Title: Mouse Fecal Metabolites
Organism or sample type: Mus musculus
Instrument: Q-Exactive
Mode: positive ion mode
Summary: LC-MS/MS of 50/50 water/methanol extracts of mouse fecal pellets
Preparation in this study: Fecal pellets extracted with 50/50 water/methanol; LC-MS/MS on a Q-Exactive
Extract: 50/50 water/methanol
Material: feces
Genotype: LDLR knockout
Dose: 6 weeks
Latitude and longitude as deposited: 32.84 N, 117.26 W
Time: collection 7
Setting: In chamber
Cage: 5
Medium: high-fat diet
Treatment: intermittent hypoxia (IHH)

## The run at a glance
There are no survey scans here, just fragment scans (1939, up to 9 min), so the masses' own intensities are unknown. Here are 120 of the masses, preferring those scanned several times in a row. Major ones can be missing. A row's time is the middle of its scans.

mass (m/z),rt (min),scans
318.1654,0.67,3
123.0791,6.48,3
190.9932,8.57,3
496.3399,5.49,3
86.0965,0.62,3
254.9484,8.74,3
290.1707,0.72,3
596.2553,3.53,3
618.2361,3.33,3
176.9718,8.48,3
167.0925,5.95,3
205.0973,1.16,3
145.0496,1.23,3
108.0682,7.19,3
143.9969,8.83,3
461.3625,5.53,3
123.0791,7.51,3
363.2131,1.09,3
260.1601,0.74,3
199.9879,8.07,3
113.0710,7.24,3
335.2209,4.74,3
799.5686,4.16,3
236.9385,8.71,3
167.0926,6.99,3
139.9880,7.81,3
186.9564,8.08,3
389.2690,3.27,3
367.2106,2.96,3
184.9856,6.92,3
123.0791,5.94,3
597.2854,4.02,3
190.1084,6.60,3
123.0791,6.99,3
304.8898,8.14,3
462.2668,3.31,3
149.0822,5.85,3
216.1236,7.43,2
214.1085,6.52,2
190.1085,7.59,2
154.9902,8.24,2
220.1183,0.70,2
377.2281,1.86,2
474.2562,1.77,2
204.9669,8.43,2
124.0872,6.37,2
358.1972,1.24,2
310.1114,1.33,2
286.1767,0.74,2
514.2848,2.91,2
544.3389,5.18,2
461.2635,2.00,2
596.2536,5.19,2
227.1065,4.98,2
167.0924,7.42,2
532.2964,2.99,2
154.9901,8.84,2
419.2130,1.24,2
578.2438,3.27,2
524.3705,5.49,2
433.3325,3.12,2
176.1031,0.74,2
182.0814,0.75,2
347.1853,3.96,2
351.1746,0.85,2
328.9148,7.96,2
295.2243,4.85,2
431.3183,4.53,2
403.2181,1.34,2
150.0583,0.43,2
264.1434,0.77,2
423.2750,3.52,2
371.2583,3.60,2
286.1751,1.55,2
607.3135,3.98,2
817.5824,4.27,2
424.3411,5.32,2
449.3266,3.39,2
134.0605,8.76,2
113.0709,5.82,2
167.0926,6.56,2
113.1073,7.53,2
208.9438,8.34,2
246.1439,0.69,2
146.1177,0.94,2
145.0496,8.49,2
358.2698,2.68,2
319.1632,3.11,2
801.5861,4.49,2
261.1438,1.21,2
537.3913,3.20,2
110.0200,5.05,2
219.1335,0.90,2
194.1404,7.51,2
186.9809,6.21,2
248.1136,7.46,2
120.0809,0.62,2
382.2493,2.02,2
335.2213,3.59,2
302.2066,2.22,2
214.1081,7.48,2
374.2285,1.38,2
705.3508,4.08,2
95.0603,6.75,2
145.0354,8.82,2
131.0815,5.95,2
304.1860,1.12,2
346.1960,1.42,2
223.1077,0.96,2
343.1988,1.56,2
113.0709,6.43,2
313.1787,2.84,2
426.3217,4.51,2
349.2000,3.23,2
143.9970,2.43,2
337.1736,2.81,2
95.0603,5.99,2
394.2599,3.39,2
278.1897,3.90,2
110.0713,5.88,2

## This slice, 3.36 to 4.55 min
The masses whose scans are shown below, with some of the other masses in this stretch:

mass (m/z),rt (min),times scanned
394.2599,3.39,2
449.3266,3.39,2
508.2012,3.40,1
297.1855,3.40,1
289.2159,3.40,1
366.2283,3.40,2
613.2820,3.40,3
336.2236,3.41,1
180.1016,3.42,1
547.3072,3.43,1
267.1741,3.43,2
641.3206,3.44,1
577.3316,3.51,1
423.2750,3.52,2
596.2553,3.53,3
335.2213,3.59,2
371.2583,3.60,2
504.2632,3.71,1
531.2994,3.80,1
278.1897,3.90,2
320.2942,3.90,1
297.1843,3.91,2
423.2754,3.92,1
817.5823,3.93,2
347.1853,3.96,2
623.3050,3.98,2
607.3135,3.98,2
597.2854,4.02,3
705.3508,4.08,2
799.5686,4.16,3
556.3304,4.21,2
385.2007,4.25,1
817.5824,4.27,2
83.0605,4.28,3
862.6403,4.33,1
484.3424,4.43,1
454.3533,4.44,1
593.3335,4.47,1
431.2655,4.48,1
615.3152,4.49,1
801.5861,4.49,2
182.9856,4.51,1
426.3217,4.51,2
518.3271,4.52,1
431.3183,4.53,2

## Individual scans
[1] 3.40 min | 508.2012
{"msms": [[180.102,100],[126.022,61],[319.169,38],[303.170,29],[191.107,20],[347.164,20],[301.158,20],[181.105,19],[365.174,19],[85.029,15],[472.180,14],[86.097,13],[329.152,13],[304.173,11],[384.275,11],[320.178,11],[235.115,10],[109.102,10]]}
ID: Tentative composition C25H34NO8S+. Estimated probability 0.76.
Peak assignments:
85.029 C4H5O2+
86.097 C5H12N+
126.022 C2H8NO3S+
180.102 C10H14NO2+
191.107 C12H15O2+
235.115 C14H19OS+
301.158 C22H21O+
319.169 C22H23O2+
320.178 C22H24O2+•
329.152 C23H21O2+
347.164 C23H23O3+
365.174 C23H25O4+
472.180 C25H30NO6S+ (loss of 2 H2O)

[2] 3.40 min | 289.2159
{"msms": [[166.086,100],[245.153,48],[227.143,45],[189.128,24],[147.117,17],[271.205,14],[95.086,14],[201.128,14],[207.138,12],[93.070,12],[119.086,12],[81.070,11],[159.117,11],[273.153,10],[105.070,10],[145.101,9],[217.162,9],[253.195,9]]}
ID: Composition C19H29O2+; not identified further. A better scan would help confirm this. Estimated probability 0.91.
Peak assignments:
81.070 C6H9+
93.070 C7H9+
95.086 C7H11+
105.070 C8H9+
119.086 C9H11+
145.101 C11H13+
147.117 C11H15+
159.117 C12H15+
189.128 C13H17O+
201.128 C14H17O+ (loss of C5H12O)
207.138 C13H19O2+ (loss of C6H10)
227.143 C16H19O+
245.153 C16H21O2+ (loss of C3H8)
253.195 C19H25+ (loss of 2 H2O)
271.205 C19H27O+ (loss of H2O)

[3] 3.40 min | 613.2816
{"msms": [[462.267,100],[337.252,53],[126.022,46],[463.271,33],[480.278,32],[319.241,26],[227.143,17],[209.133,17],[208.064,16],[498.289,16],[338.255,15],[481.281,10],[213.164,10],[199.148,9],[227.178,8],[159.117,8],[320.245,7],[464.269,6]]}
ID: [M+NH4]+ of C26H45NO10S2; a weak lead is 3-Sulfocholyltaurine, CC(CCC(=O)NCCS(=O)(=O)O)C1CCC2C3C(O)CC4CC(OS(=O)(=O)O)CCC4(C)C3CC(O)C12C or something close to it. Estimated probability 0.52. Class: Steroids and steroid derivatives.
Peak assignments:
126.022 C2H8NO3S+
159.117 C12H15+
199.148 C15H19+
208.064 C7H14NO4S+
213.164 C16H21+
227.143 C16H19O+
227.178 C17H23+
462.267 C22H40NO9+
464.269 C22H42NO7S+
498.289 C23H48NO6S2+
Possible structures for C26H45NO10S2 [M+NH4]+ (probability):
28% 3-Sulfocholyltaurine, CC(CCC(=O)NCCS(=O)(=O)O)C1CCC2C3C(O)CC4CC(OS(=O)(=O)O)CCC4(C)C3CC(O)C12C
14% CC(CCC(=O)NCCS(=O)(=O)O)C1CCC2C3C(OS(=O)(=O)O)CC4CC(O)CCC4(C)C3CC(O)C12C
3% CC(CCC(=O)NCCS(=O)(=O)O)C1CCC2C3C(O)CC4CC(O)CCC4(C)C3CC(OS(=O)(=O)O)C12C (in silico)
55% not listed

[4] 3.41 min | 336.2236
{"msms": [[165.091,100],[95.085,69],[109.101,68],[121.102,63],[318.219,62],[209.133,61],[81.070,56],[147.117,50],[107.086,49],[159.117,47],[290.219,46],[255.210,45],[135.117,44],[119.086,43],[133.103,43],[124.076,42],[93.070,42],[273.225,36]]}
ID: Tentative composition C20H31O4+. What was isolated is the M+1 isotope of that ion. Estimated probability 0.79.

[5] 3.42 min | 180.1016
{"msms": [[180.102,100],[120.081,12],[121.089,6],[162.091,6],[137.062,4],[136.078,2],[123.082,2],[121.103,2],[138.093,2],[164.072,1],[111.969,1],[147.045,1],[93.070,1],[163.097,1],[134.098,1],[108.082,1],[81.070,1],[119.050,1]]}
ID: Ion C10H14NO2+, likely [M+H]+ of C10H13NO2; structure open. A better scan would help confirm this. Estimated probability 0.80.
Peak assignments:
81.070 C6H9+ (loss of C4H5NO2)
93.070 C7H9+ (loss of C3H5NO2)
108.082 C7H10N+ (loss of C3H4O2)
120.081 C8H10N+ (loss of C2H4O2)
121.089 C8H11N+•
162.091 C10H12NO+ (loss of H2O)
180.102 C10H14NO2+ (precursor)

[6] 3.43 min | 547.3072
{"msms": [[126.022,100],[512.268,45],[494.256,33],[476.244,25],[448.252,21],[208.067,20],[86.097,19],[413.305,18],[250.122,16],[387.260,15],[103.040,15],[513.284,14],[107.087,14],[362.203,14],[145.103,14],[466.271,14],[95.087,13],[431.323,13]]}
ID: Tentative composition C26H47N2O8S+. This ion alone may not settle the call. Estimated probability 0.65.
Peak assignments:
86.097 C5H12N+
95.087 C7H11+
103.040 C4H7O3+
126.022 C2H8NO3S+
208.067 C10H12N2OS+•
250.122 C17H16NO+
448.252 C25H38NO4S+
494.256 C26H40NO6S+ (loss of 2 H2O + NH3)
512.268 C26H42NO7S+ (loss of H2O + NH3)

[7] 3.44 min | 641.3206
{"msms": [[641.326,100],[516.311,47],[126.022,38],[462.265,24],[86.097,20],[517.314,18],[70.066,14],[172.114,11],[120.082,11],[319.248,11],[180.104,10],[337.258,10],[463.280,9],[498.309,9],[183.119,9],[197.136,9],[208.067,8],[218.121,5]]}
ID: Small ions: 86.097 C5H12N+, 70.066 C4H8N+. No confident formula. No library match.

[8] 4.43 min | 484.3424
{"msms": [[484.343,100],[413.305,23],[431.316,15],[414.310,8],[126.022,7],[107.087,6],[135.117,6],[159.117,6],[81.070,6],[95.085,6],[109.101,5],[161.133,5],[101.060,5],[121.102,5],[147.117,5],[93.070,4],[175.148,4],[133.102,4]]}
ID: Tentative composition C30H46NO4+. This ion alone may not settle the call. Estimated probability 0.63.
Peak assignments:
81.070 C6H9+
93.070 C7H9+
95.085 C7H11+
101.060 C5H9O2+
109.101 C8H13+
121.102 C9H13+
133.102 C10H13+
135.117 C10H15+
147.117 C11H15+
159.117 C12H15+
161.133 C12H17+
175.148 C13H19+
413.305 C27H41O3+ (loss of C3H5NO)
431.316 C27H43O4+ (loss of C3H3N)
484.343 C30H46NO4+ (precursor)

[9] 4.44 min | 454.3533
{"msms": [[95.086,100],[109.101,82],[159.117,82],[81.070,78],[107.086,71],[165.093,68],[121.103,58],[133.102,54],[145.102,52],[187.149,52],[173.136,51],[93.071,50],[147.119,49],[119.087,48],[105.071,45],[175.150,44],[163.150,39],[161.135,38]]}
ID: Tentative composition C26H48NO5+. A better scan would help confirm this.

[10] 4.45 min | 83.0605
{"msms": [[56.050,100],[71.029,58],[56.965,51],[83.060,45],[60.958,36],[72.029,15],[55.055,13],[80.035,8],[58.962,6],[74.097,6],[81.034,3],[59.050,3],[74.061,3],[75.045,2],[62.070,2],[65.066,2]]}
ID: Composition C4H7N2+; not identified further. A better scan would help confirm this. Much of the strong signal is not assigned to this ion.

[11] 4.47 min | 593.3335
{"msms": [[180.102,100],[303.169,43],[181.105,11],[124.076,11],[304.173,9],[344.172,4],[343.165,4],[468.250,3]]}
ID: Tentatively Urobilinogen, CCC1=C(C)C(Cc2[nH]c(Cc3[nH]c(CC4NC(=O)C(C)=C4CC)c(C)c3CCC(=O)O)c(CCC(=O)O)c2C)NC1=O (C33H44N4O6, [M+H]+). Estimated probability 0.65. Class: Tetrapyrroles and derivatives.
Peak assignments:
124.076 C7H10NO+
180.102 C10H14NO2+
303.169 C17H23N2O3+
Possible structures for C33H44N4O6 [M+H]+ (probability):
65% Urobilinogen, CCC1=C(C)C(Cc2[nH]c(Cc3[nH]c(CC4NC(=O)C(C)=C4CC)c(C)c3CCC(=O)O)c(CCC(=O)O)c2C)NC1=O
6% CCC1=C(C)C(Cc2[nH]c(Cc3[nH]c(CC4NC(=O)C(CC)=C4C)c(C)c3CCC(=O)O)c(CCC(=O)O)c2C)NC1=O
29% not listed

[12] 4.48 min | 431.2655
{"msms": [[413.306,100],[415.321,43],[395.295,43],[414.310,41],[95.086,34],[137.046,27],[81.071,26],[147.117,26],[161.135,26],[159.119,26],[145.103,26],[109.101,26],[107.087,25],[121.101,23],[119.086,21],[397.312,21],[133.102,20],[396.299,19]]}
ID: Small ions: 147.117 C11H15+, 133.102 C10H13+, 121.101 C9H13+, 119.086 C9H11+, 109.101 C8H13+, 95.086 C7H11+, 81.071 C6H9+. No confident formula. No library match.

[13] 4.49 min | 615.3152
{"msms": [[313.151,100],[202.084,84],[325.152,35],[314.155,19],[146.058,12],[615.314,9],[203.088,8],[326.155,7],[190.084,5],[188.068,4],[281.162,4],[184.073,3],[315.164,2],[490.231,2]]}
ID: Comes out with scan 11, and the two masses fit one molecule, C33H44N4O6, as [M+H]+ there and [M+Na]+ here. [M+Na]+ of C33H44N4O6, probably Urobilinogen, CCC1=C(C)C(Cc2[nH]c(Cc3[nH]c(CC4NC(=O)C(C)=C4CC)c(C)c3CCC(=O)O)c(CCC(=O)O)c2C)NC1=O. Estimated probability 0.73. Class: Tetrapyrroles and derivatives.
Peak assignments:
146.058 C7H9NNaO+
188.068 C9H11NNaO2+
190.084 C9H13NNaO2+
202.084 C10H13NNaO2+
615.314 C33H44N4NaO6+ (precursor)
Possible structures for C33H44N4O6 [M+Na]+ (probability):
73% Urobilinogen, CCC1=C(C)C(Cc2[nH]c(Cc3[nH]c(CC4NC(=O)C(C)=C4CC)c(C)c3CCC(=O)O)c(CCC(=O)O)c2C)NC1=O
8% CCC1=C(C)C(Cc2[nH]c(Cc3[nH]c(CC4NC(=O)C(CC)=C4C)c(C)c3CCC(=O)O)c(CCC(=O)O)c2C)NC1=O
19% not listed

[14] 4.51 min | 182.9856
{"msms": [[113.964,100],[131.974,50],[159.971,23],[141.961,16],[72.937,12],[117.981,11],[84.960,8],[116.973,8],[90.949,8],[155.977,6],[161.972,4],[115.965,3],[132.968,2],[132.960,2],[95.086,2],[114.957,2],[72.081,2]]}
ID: Likely inorganic or metal-containing ion. Estimated probability 0.80.

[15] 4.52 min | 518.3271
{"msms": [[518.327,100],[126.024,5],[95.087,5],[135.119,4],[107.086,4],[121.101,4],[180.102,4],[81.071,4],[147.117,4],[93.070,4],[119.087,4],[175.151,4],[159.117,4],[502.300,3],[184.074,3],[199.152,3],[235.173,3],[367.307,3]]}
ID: Small ions: 159.117 C12H15+, 147.117 C11H15+, 121.101 C9H13+, 107.086 C8H11+, 95.087 C7H11+, 93.070 C7H9+, 81.071 C6H9+. No confident formula. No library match.

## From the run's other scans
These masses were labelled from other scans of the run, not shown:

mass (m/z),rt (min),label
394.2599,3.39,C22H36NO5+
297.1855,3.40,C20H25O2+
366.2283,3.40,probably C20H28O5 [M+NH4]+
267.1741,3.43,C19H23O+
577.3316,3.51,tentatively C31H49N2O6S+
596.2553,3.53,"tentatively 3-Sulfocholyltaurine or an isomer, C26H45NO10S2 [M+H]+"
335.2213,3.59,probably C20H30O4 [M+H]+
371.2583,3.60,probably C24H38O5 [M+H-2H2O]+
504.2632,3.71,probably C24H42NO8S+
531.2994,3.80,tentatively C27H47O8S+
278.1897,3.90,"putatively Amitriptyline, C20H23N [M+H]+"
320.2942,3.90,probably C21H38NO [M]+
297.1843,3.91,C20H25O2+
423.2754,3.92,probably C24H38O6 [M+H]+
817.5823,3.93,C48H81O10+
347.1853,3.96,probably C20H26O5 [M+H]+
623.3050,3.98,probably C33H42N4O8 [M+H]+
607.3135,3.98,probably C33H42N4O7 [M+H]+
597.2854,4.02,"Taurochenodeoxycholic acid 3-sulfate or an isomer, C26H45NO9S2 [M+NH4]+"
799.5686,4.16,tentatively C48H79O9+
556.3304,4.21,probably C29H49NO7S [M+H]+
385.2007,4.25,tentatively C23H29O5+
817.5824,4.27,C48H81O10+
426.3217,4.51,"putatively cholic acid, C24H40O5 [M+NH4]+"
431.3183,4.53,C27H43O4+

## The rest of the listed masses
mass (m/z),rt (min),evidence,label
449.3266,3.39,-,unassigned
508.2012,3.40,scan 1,tentatively C25H34NO8S+
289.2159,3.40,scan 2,probably C19H29O2+
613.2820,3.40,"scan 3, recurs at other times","tentatively 3-Sulfocholyltaurine or an isomer, C26H45NO10S2 [M+NH4]+ (perhaps background, or a peak's tail)"
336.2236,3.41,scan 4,perhaps an isotope peak of C20H31O4+
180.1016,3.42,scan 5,probably C10H13NO2 [M+H]+
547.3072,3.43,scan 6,tentatively C26H47N2O8S+
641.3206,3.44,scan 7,unassigned
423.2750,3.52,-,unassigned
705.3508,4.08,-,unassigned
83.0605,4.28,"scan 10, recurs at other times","probably C4H7N2+ (the spectrum may be mixed) (perhaps background, or a peak's tail)"
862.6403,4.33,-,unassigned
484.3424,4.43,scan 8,tentatively C30H46NO4+
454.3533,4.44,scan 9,tentatively C26H48NO5+
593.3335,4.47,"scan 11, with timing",probably [M+H]+ of the molecule that gives 615.3152 (likely Urobilinogen)
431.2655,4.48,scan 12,unassigned
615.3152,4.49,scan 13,"likely Urobilinogen, C33H44N4O6 [M+Na]+"
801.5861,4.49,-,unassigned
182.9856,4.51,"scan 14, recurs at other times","probably an inorganic or metal-containing ion (perhaps background, or a peak's tail)"
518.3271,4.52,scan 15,unassigned

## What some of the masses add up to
- At 4.49 min, 2 masses probably come from one molecule, likely Urobilinogen (C33H44N4O6): 615.3152 [M+Na]+ and 593.3335 [M+H]+.